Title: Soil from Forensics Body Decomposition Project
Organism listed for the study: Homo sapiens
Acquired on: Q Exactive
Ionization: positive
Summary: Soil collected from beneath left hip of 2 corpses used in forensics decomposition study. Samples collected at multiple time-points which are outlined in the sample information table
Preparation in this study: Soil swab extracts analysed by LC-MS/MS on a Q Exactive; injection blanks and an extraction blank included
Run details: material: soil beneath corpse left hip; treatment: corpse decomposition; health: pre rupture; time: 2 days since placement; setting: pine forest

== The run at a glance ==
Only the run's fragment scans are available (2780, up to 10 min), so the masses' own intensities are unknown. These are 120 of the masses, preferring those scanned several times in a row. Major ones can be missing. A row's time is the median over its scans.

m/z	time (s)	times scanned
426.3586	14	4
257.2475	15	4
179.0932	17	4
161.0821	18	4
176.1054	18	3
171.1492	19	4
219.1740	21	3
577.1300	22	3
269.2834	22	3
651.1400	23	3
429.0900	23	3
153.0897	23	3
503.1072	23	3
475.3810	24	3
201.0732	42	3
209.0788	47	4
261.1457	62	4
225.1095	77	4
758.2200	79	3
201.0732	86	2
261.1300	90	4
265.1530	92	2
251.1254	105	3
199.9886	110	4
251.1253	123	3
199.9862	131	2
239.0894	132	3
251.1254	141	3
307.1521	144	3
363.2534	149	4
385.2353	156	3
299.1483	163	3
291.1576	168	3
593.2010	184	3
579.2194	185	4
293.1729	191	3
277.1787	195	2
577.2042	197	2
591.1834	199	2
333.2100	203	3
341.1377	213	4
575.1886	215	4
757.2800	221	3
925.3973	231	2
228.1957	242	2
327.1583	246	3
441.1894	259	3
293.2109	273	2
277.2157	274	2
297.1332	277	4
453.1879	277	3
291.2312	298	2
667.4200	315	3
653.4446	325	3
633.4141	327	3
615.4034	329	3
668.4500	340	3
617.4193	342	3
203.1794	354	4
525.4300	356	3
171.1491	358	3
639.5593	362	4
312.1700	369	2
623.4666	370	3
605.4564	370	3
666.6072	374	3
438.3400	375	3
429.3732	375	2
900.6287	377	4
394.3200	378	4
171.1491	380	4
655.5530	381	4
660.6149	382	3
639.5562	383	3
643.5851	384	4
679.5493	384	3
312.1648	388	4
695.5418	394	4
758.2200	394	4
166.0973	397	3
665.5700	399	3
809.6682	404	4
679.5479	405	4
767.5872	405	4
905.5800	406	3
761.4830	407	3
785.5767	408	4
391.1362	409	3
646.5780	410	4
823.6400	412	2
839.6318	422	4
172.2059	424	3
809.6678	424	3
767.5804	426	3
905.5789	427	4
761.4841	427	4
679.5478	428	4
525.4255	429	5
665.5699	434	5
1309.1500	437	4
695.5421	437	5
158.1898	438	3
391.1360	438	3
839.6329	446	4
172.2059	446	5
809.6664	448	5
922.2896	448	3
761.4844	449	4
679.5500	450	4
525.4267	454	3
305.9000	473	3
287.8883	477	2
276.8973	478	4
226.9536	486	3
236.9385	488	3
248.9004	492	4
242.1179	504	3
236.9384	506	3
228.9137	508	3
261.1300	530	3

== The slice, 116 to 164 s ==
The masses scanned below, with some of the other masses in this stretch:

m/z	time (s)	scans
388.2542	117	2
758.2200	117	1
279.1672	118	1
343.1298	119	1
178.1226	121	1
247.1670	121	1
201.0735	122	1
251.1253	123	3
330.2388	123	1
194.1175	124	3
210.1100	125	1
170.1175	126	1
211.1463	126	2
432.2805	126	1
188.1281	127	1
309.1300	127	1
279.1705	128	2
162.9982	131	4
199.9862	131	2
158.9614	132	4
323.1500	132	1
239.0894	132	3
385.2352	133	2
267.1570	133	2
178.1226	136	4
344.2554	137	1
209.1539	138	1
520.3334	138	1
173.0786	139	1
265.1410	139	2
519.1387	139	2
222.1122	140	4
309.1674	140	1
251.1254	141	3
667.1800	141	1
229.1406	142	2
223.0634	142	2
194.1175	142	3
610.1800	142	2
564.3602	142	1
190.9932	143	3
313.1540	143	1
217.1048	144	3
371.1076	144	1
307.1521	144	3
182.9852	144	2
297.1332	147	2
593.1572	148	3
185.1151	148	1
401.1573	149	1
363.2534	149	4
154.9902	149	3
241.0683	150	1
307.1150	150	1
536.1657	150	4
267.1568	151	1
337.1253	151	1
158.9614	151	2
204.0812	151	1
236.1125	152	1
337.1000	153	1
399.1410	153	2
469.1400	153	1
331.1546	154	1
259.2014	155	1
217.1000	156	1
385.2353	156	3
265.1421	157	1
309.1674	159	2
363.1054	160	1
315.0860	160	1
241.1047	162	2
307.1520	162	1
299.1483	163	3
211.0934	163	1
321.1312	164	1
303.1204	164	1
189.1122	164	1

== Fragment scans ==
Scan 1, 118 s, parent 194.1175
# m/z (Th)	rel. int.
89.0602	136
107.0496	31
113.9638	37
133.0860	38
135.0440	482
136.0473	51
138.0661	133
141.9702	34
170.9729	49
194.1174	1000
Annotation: Ion formula C11H16NO2+; adduct and structure open.
Peak assignments: m/z 194.1174 C11H16NO2+ (precursor); m/z 135.0440 C8H7O2+ (loss of C3H9N); m/z 107.0496 C7H7O+ (loss of C4H9NO)

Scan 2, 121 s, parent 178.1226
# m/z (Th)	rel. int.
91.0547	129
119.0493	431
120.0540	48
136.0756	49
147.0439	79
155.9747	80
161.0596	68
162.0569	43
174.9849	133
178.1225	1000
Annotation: Ion formula C11H16NO+; adduct and structure open.
Peak assignments: m/z 178.1225 C11H16NO+ (precursor); m/z 136.0756 C8H10NO+ (loss of C3H6); m/z 119.0493 C8H7O+ (loss of C3H9N); m/z 91.0547 C7H7+ (loss of C4H9NO)
Candidates for C11H16NO [M]+, with the chance of each: trimethyl(phenacyl)azanium, C[N+](C)(C)CC(=O)c1ccccc1 0.15; [(E)-2-(4-hydroxyphenyl)ethenyl]-trimethylazanium, C[N+](C)(C)C=Cc1ccc(O)cc1 0.05; trimethyl-(4-methylbenzoyl)azanium, Cc1ccc(C(=O)[N+](C)(C)C)cc1 0.03; not listed 0.77

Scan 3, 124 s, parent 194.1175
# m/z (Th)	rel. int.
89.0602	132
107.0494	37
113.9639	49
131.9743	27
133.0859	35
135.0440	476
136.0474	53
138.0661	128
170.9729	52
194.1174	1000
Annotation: Ion formula C11H16NO2+; adduct and structure open.
Peak assignments: m/z 194.1174 C11H16NO2+ (precursor); m/z 135.0440 C8H7O2+ (loss of C3H9N); m/z 107.0494 C7H7O+ (loss of C4H9NO)

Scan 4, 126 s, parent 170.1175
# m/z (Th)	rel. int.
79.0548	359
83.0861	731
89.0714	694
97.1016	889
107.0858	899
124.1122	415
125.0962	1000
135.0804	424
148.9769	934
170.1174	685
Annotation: Ion formula C9H16NO2+; adduct and structure open.
Peak assignments: m/z 170.1174 C9H16NO2+ (precursor); m/z 135.0804 C9H11O+ (loss of H2O + NH3); m/z 125.0962 C8H13O+ (loss of CH3NO); m/z 124.1122 C8H14N+ (loss of CH2O2); m/z 107.0858 C8H11+ (loss of CH5NO2); m/z 97.1016 C7H13+ (loss of C2H3NO2); m/z 83.0861 C6H11+ (loss of C3H5NO2); m/z 79.0548 C6H7+ (loss of C3H9NO2)
Candidates for C9H17NO3 [M+H-H2O]+, with the chance of each: 9-amino-9-oxononanoic acid, NC(=O)CCCCCCCC(=O)O 0.10; not listed 0.90

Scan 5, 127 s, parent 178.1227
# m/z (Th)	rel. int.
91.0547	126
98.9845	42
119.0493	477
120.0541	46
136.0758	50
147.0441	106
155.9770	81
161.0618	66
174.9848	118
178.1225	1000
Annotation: Ion formula C11H16NO+; adduct and structure open.
Peak assignments: m/z 178.1225 C11H16NO+ (precursor); m/z 136.0758 C8H10NO+ (loss of C3H6); m/z 119.0493 C8H7O+ (loss of C3H9N); m/z 91.0547 C7H7+ (loss of C4H9NO)
Candidates for C11H16NO [M]+, with the chance of each: trimethyl(phenacyl)azanium, C[N+](C)(C)CC(=O)c1ccccc1 0.15; [(E)-2-(4-hydroxyphenyl)ethenyl]-trimethylazanium, C[N+](C)(C)C=Cc1ccc(O)cc1 0.05; trimethyl-(4-methylbenzoyl)azanium, Cc1ccc(C(=O)[N+](C)(C)C)cc1 0.03; not listed 0.77

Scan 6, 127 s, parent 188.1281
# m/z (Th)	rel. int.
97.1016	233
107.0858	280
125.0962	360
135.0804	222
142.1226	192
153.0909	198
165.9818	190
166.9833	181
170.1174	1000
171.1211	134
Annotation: [M+H]+ of C9H17NO3; best candidate, uncertain: 9-amino-9-oxononanoic acid, NC(=O)CCCCCCCC(=O)O. Likely class: Fatty Acyls.
Peak assignments: m/z 170.1174 C9H16NO2+ (loss of H2O); m/z 153.0909 C9H13O2+ (loss of H2O + NH3); m/z 142.1226 C8H16NO+ (loss of CH2O2); m/z 135.0804 C9H11O+ (loss of 2 H2O + NH3); m/z 125.0962 C8H13O+ (loss of CH5NO2); m/z 107.0858 C8H11+; m/z 97.1016 C7H13+ (loss of C2H5NO3)
Candidates for C9H17NO3 [M+H]+, with the chance of each: 9-amino-9-oxononanoic acid, NC(=O)CCCCCCCC(=O)O 0.50; 8-amino-7-oxononanoic acid, CC(N)C(=O)CCCCCC(=O)O 0.07; 8-amino-2-methyl-8-oxooctanoic acid, CC(CCCCCC(N)=O)C(=O)O 0.05; not listed 0.38

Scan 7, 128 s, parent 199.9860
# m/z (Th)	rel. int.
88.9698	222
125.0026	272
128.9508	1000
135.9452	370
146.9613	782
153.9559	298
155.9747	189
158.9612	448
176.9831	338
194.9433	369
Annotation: Reads as inorganic or metal-containing ion.

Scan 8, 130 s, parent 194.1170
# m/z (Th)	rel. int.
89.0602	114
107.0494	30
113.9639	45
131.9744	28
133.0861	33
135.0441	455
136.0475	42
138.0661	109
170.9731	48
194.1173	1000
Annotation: Ion formula C11H16NO2+; adduct and structure open.
Peak assignments: m/z 194.1173 C11H16NO2+ (precursor); m/z 135.0441 C8H7O2+ (loss of C3H9N); m/z 107.0494 C7H7O+ (loss of C4H9NO)

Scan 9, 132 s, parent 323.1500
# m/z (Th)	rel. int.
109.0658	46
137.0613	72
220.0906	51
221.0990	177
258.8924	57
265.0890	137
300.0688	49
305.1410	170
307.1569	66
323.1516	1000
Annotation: Neutral losses: H2O to 305.1410.

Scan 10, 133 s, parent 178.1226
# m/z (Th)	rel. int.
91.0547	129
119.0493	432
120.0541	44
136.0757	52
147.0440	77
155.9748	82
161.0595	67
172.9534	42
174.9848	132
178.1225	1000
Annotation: Ion formula C11H16NO+; adduct and structure open.
Peak assignments: m/z 178.1225 C11H16NO+ (precursor); m/z 136.0757 C8H10NO+ (loss of C3H6); m/z 119.0493 C8H7O+ (loss of C3H9N); m/z 91.0547 C7H7+ (loss of C4H9NO)
Candidates for C11H16NO [M]+, with the chance of each: trimethyl(phenacyl)azanium, C[N+](C)(C)CC(=O)c1ccccc1 0.15; [(E)-2-(4-hydroxyphenyl)ethenyl]-trimethylazanium, C[N+](C)(C)C=Cc1ccc(O)cc1 0.05; trimethyl-(4-methylbenzoyl)azanium, Cc1ccc(C(=O)[N+](C)(C)C)cc1 0.03; not listed 0.77

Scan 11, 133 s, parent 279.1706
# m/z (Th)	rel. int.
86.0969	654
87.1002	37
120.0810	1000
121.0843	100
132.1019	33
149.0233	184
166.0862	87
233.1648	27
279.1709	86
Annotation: Level 3: C15H22N2O3 | [M+H]+ | H-Leu-Phe-OH or isomer | CC(C)CC(N)C(=O)NC(Cc1ccccc1)C(=O)O Ambiguous: H-Phe-Leu-OH (CC(C)CC(NC(=O)C(N)Cc1ccccc1)C(=O)O) fits too. Class: Organic acids and derivatives > Carboxylic acids and derivatives.
Peak assignments: m/z 279.1709 C15H23N2O3+ (precursor); m/z 166.0862 C9H12NO2+; m/z 120.0810 C8H10N+; m/z 86.0969 C5H12N+

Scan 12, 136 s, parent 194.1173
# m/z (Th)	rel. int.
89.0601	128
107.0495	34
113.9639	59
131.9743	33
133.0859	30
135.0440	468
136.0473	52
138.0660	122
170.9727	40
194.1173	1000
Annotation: Ion formula C11H16NO2+; adduct and structure open.
Peak assignments: m/z 194.1173 C11H16NO2+ (precursor); m/z 135.0440 C8H7O2+ (loss of C3H9N); m/z 107.0495 C7H7O+ (loss of C4H9NO)

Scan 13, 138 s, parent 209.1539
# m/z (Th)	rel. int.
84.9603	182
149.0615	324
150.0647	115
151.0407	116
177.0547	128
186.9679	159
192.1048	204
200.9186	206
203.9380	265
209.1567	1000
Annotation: Unknown.

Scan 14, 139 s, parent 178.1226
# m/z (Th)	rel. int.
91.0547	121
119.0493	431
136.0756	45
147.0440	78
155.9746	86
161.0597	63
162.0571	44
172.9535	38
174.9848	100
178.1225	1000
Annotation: Ion formula C11H16NO+; adduct and structure open.
Peak assignments: m/z 178.1225 C11H16NO+ (precursor); m/z 136.0756 C8H10NO+ (loss of C3H6); m/z 119.0493 C8H7O+ (loss of C3H9N); m/z 91.0547 C7H7+ (loss of C4H9NO)
Candidates for C11H16NO [M]+, with the chance of each: trimethyl(phenacyl)azanium, C[N+](C)(C)CC(=O)c1ccccc1 0.15; [(E)-2-(4-hydroxyphenyl)ethenyl]-trimethylazanium, C[N+](C)(C)C=Cc1ccc(O)cc1 0.05; trimethyl-(4-methylbenzoyl)azanium, Cc1ccc(C(=O)[N+](C)(C)C)cc1 0.03; not listed 0.77

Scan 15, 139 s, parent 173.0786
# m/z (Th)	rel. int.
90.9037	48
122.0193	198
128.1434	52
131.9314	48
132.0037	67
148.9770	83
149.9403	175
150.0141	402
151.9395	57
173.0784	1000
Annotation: Best ion formula, uncertain: C6H14NaO4+. This spectrum alone may not be enough to confirm it.

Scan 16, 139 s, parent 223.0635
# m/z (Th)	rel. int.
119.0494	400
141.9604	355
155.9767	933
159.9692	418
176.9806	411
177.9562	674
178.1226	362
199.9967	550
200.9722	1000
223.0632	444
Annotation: Unknown.

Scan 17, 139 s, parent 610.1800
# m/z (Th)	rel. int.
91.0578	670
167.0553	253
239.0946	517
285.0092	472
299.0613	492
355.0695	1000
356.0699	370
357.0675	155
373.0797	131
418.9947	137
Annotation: Reads as siloxane background ion.

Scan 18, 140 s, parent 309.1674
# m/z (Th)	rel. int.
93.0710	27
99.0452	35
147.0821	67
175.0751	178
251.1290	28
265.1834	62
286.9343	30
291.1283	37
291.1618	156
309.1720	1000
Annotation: Unassigned.

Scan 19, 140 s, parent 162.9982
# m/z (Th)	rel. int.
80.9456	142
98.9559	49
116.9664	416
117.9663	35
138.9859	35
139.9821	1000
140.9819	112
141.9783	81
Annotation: Reads as inorganic or metal-containing ion.

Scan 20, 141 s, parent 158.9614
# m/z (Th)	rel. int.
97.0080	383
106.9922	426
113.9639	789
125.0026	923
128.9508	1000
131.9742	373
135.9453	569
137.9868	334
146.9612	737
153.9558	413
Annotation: Reads as salt cluster ion.

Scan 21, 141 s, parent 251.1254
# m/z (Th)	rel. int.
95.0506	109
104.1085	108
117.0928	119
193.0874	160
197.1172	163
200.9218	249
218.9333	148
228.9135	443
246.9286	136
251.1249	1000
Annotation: Ion formula C12H20NaO4+; adduct and structure open. This ion alone may not settle the call.

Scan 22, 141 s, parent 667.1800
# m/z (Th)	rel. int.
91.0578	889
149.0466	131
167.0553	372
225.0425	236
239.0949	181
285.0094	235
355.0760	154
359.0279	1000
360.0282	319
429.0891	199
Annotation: Reads as siloxane background ion.

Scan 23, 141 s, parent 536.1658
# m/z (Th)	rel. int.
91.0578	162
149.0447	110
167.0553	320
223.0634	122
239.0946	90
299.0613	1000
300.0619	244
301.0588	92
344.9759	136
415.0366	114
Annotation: Reads as siloxane background ion.

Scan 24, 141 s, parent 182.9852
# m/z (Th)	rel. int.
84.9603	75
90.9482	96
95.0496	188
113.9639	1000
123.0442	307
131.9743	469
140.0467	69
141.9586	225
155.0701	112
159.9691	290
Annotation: Likely iron adduct ion: FeC5H7N2O2+.

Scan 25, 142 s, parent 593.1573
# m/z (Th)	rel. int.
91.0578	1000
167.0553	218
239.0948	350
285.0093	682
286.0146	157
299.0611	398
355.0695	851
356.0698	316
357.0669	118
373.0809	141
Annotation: Reads as siloxane background ion.

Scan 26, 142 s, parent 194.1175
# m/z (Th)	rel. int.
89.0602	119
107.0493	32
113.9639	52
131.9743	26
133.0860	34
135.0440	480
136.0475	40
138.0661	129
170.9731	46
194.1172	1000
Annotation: Ion formula C11H16NO2+; adduct and structure open.
Peak assignments: m/z 194.1172 C11H16NO2+ (precursor); m/z 135.0440 C8H7O2+ (loss of C3H9N); m/z 107.0493 C7H7O+ (loss of C4H9NO)

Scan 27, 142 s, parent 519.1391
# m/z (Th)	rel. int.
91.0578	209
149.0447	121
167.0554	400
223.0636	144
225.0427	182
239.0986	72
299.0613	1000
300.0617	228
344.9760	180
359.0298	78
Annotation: Reads as siloxane background ion.

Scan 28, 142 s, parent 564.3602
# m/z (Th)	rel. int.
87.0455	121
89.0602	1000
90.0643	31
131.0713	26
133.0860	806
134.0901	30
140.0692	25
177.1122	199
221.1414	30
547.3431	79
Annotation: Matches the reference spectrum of dodecaethylene glycol. Formula C24H50O13, ion [M+NH4]+, structure C(COCCO)OCCOCCOCCOCCOCCOCCOCCOCCOCCOCCO. Compound class: Organooxygen compounds.
Peak assignments: m/z 177.1122 C8H17O4+ from *CCOCCOCCOCCO; m/z 133.0860 C6H13O3+ from *CCOCCOCCO; m/z 131.0713 C6H11O3+; m/z 89.0602 C4H9O2+ from *CCOCCO

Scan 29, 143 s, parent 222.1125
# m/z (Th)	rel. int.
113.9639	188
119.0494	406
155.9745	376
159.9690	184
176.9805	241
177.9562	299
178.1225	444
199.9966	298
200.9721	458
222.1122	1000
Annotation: Ion formula C12H16NO3+; adduct and structure open.

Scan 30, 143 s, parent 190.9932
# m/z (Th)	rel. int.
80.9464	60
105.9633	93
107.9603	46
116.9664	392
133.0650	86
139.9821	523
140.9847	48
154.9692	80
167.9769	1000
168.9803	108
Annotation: Reads as inorganic or metal-containing ion.

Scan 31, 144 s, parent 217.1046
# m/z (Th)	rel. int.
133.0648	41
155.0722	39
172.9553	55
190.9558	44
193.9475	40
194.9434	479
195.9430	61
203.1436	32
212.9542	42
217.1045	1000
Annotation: Reads as inorganic or metal-containing ion. This scan alone may not settle the call.

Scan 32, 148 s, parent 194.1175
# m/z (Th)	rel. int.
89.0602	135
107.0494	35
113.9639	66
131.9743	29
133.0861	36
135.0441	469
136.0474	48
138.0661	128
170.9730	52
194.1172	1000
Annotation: Ion formula C11H16NO2+; adduct and structure open.
Peak assignments: m/z 194.1172 C11H16NO2+ (precursor); m/z 135.0441 C8H7O2+ (loss of C3H9N); m/z 107.0494 C7H7O+ (loss of C4H9NO)

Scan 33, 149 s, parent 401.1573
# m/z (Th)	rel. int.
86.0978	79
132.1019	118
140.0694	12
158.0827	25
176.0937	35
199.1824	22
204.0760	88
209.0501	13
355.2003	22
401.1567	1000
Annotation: No confident match or formula.

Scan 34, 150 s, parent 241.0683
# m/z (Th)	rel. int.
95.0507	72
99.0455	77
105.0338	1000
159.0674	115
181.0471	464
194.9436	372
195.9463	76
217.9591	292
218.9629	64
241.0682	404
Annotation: [M+Na]+ of C9H14O6; best candidate, uncertain: triacetin, CC(=O)OCC(COC(C)=O)OC(C)=O. This ion alone may not settle the call.
Peak assignments: m/z 241.0682 C9H14NaO6+ (precursor); m/z 181.0471 C7H10NaO4+ (loss of C2H4O2); m/z 105.0338 C7H5O+

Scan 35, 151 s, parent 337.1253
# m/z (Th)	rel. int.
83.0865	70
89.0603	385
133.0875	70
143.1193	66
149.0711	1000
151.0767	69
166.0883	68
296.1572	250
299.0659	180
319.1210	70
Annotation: By mass alone: 89.0603 C4H9O2+. Often a marker: 89.0603 (polyethylene glycol unit); isomers are possible.

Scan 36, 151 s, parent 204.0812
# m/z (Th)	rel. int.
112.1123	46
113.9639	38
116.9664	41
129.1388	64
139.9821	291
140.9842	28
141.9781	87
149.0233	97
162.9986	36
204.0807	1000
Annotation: By mass alone: 112.1123 C7H14N+.

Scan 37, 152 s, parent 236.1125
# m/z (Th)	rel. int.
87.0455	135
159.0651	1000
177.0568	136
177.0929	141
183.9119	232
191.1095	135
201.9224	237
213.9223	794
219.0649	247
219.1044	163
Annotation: Elutes with scan 34, and together they fit one molecule, C9H14O6, as [M+Na]+ there and [M+NH4]+ here. So this ion is probably C9H18NO6+.

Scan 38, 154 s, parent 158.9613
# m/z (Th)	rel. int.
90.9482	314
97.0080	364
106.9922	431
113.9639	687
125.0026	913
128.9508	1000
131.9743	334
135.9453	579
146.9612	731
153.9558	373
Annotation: Reads as salt cluster ion.

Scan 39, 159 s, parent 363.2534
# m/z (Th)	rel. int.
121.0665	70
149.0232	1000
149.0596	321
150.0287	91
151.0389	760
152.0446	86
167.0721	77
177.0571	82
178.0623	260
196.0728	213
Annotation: [M+H]+ of C22H34O4; probably Diheptyl phthalate, CCCCCCCOC(=O)c1ccccc1C(=O)OCCCCCCC or a near isomer. Likely class: Benzene and substituted derivatives.
Peak assignments: m/z 196.0728 C10H12O4+•; m/z 178.0623 C10H10O3+•; m/z 151.0389 C8H7O3+; m/z 149.0596 C9H9O2+; m/z 149.0232 C8H5O3+
Candidates for C22H34O4 [M+H]+, with the chance of each: Diheptyl phthalate, CCCCCCCOC(=O)c1ccccc1C(=O)OCCCCCCC 0.15; 2-O-dodecyl 1-O-ethyl benzene-1,2-dicarboxylate, CCCCCCCCCCCCOC(=O)c1ccccc1C(=O)OCC 0.09; Diisoheptyl phthalate, CC(C)CCCCOC(=O)c1ccccc1C(=O)OCCCCC(C)C 0.06; 2-tetradecoxycarbonylbenzoic acid, CCCCCCCCCCCCCCOC(=O)c1ccccc1C(=O)O 0.05; Hexyl octyl phthalate, CCCCCCCCOC(=O)c1ccccc1C(=O)OCCCCCC 0.03; not listed 0.62

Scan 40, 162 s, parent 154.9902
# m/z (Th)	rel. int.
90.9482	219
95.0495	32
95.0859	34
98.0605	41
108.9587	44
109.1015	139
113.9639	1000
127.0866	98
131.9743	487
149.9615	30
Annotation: Likely iron adduct ion: FeC4H7N2O+.

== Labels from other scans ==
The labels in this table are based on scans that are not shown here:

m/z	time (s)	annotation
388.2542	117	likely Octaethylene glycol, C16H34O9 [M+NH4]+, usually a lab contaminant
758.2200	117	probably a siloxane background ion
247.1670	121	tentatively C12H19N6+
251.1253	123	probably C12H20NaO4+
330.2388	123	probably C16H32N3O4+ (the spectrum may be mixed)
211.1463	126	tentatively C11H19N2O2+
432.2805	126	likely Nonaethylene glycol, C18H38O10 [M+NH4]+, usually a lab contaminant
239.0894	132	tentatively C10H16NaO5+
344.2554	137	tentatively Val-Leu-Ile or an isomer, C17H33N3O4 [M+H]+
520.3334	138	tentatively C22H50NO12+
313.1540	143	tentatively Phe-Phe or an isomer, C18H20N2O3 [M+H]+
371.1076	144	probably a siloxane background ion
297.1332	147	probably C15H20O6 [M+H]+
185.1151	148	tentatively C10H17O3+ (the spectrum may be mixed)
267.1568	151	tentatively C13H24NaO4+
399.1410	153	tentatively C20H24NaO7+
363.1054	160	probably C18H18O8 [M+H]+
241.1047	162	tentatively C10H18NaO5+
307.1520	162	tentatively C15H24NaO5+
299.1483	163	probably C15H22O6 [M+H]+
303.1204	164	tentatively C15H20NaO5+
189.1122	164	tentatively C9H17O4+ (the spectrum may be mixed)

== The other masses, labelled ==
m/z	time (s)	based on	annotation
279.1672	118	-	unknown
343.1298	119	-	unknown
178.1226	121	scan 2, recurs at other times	C11H16NO+ (perhaps background, or a peak's tail)
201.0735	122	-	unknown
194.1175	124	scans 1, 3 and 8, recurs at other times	C11H16NO2+ (perhaps background, or a peak's tail)
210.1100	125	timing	probably [M+Na]+ of the molecule that gives 188.1281 (tentatively 9-amino-9-oxononanoic acid)
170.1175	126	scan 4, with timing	probably [M+H-H2O]+ of the molecule that gives 188.1281 (tentatively 9-amino-9-oxononanoic acid)
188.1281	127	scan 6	tentatively 9-amino-9-oxononanoic acid, C9H17NO3 [M+H]+
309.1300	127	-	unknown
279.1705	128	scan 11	tentatively H-Leu-Phe-OH or an isomer, C15H22N2O3 [M+H]+
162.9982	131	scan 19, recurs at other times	probably an inorganic or metal-containing ion (perhaps background, or a peak's tail)
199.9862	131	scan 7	probably an inorganic or metal-containing ion
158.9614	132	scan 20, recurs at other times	probably a salt cluster ion (perhaps background, or a peak's tail)
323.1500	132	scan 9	unknown
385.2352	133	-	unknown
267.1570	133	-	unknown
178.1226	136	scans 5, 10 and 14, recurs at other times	C11H16NO+ (perhaps background, or a peak's tail)
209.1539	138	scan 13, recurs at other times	unknown (perhaps background, or a peak's tail)
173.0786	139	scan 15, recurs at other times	tentatively C6H14NaO4+ (perhaps background, or a peak's tail)
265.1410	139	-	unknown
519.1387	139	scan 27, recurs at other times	probably a siloxane background ion (perhaps background, or a peak's tail)
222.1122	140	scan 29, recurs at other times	probably C12H16NO3+ (perhaps background, or a peak's tail)
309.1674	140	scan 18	unknown
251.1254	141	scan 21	probably C12H20NaO4+
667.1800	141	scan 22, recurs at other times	probably a siloxane background ion (perhaps background, or a peak's tail)
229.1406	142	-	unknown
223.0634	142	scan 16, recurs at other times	unknown (perhaps background, or a peak's tail)
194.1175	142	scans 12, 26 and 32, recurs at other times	C11H16NO2+ (perhaps background, or a peak's tail)
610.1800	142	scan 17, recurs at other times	probably a siloxane background ion (perhaps background, or a peak's tail)
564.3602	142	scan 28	putatively dodecaethylene glycol, C24H50O13 [M+NH4]+, usually a lab contaminant
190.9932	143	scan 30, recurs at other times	probably an inorganic or metal-containing ion (perhaps background, or a peak's tail)
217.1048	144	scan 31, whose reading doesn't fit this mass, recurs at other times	unknown (perhaps background, or a peak's tail)
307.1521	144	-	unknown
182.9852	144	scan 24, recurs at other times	probably an iron adduct ion (perhaps background, or a peak's tail)
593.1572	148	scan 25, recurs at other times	probably a siloxane background ion (perhaps background, or a peak's tail)
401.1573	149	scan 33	unknown
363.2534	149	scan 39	likely Diheptyl phthalate or an isomer, C22H34O4 [M+H]+, usually a lab contaminant
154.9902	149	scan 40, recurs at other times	probably an iron adduct ion (perhaps background, or a peak's tail)
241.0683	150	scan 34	tentatively triacetin, C9H14O6 [M+Na]+
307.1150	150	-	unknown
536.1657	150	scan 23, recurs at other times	probably a siloxane background ion (perhaps background, or a peak's tail)
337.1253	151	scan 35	unknown
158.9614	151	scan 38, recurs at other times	probably a salt cluster ion (perhaps background, or a peak's tail)
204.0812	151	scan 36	unknown
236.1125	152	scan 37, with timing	probably [M+NH4]+ of the molecule that gives 241.0683 (tentatively triacetin)
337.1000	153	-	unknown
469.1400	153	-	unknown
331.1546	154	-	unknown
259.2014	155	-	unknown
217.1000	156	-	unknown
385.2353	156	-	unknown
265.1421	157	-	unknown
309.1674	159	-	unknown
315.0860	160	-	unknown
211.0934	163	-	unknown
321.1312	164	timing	probably [M+Na]+ of the molecule that gives 299.1483 (C15H22O6)

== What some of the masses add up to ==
- At 127 s, 3 masses probably come from one molecule, tentatively 9-amino-9-oxononanoic acid (C9H17NO3): 188.1281 [M+H]+, 210.1100 [M+Na]+ and 170.1175 [M+H-H2O]+.
- At 150 s, 2 masses probably come from one molecule, tentatively triacetin (C9H14O6): 241.0683 [M+Na]+ and 236.1125 [M+NH4]+.
- At 163 s, 2 masses probably come from one molecule, C15H22O6: 299.1483 [M+H]+ and 321.1312 [M+Na]+.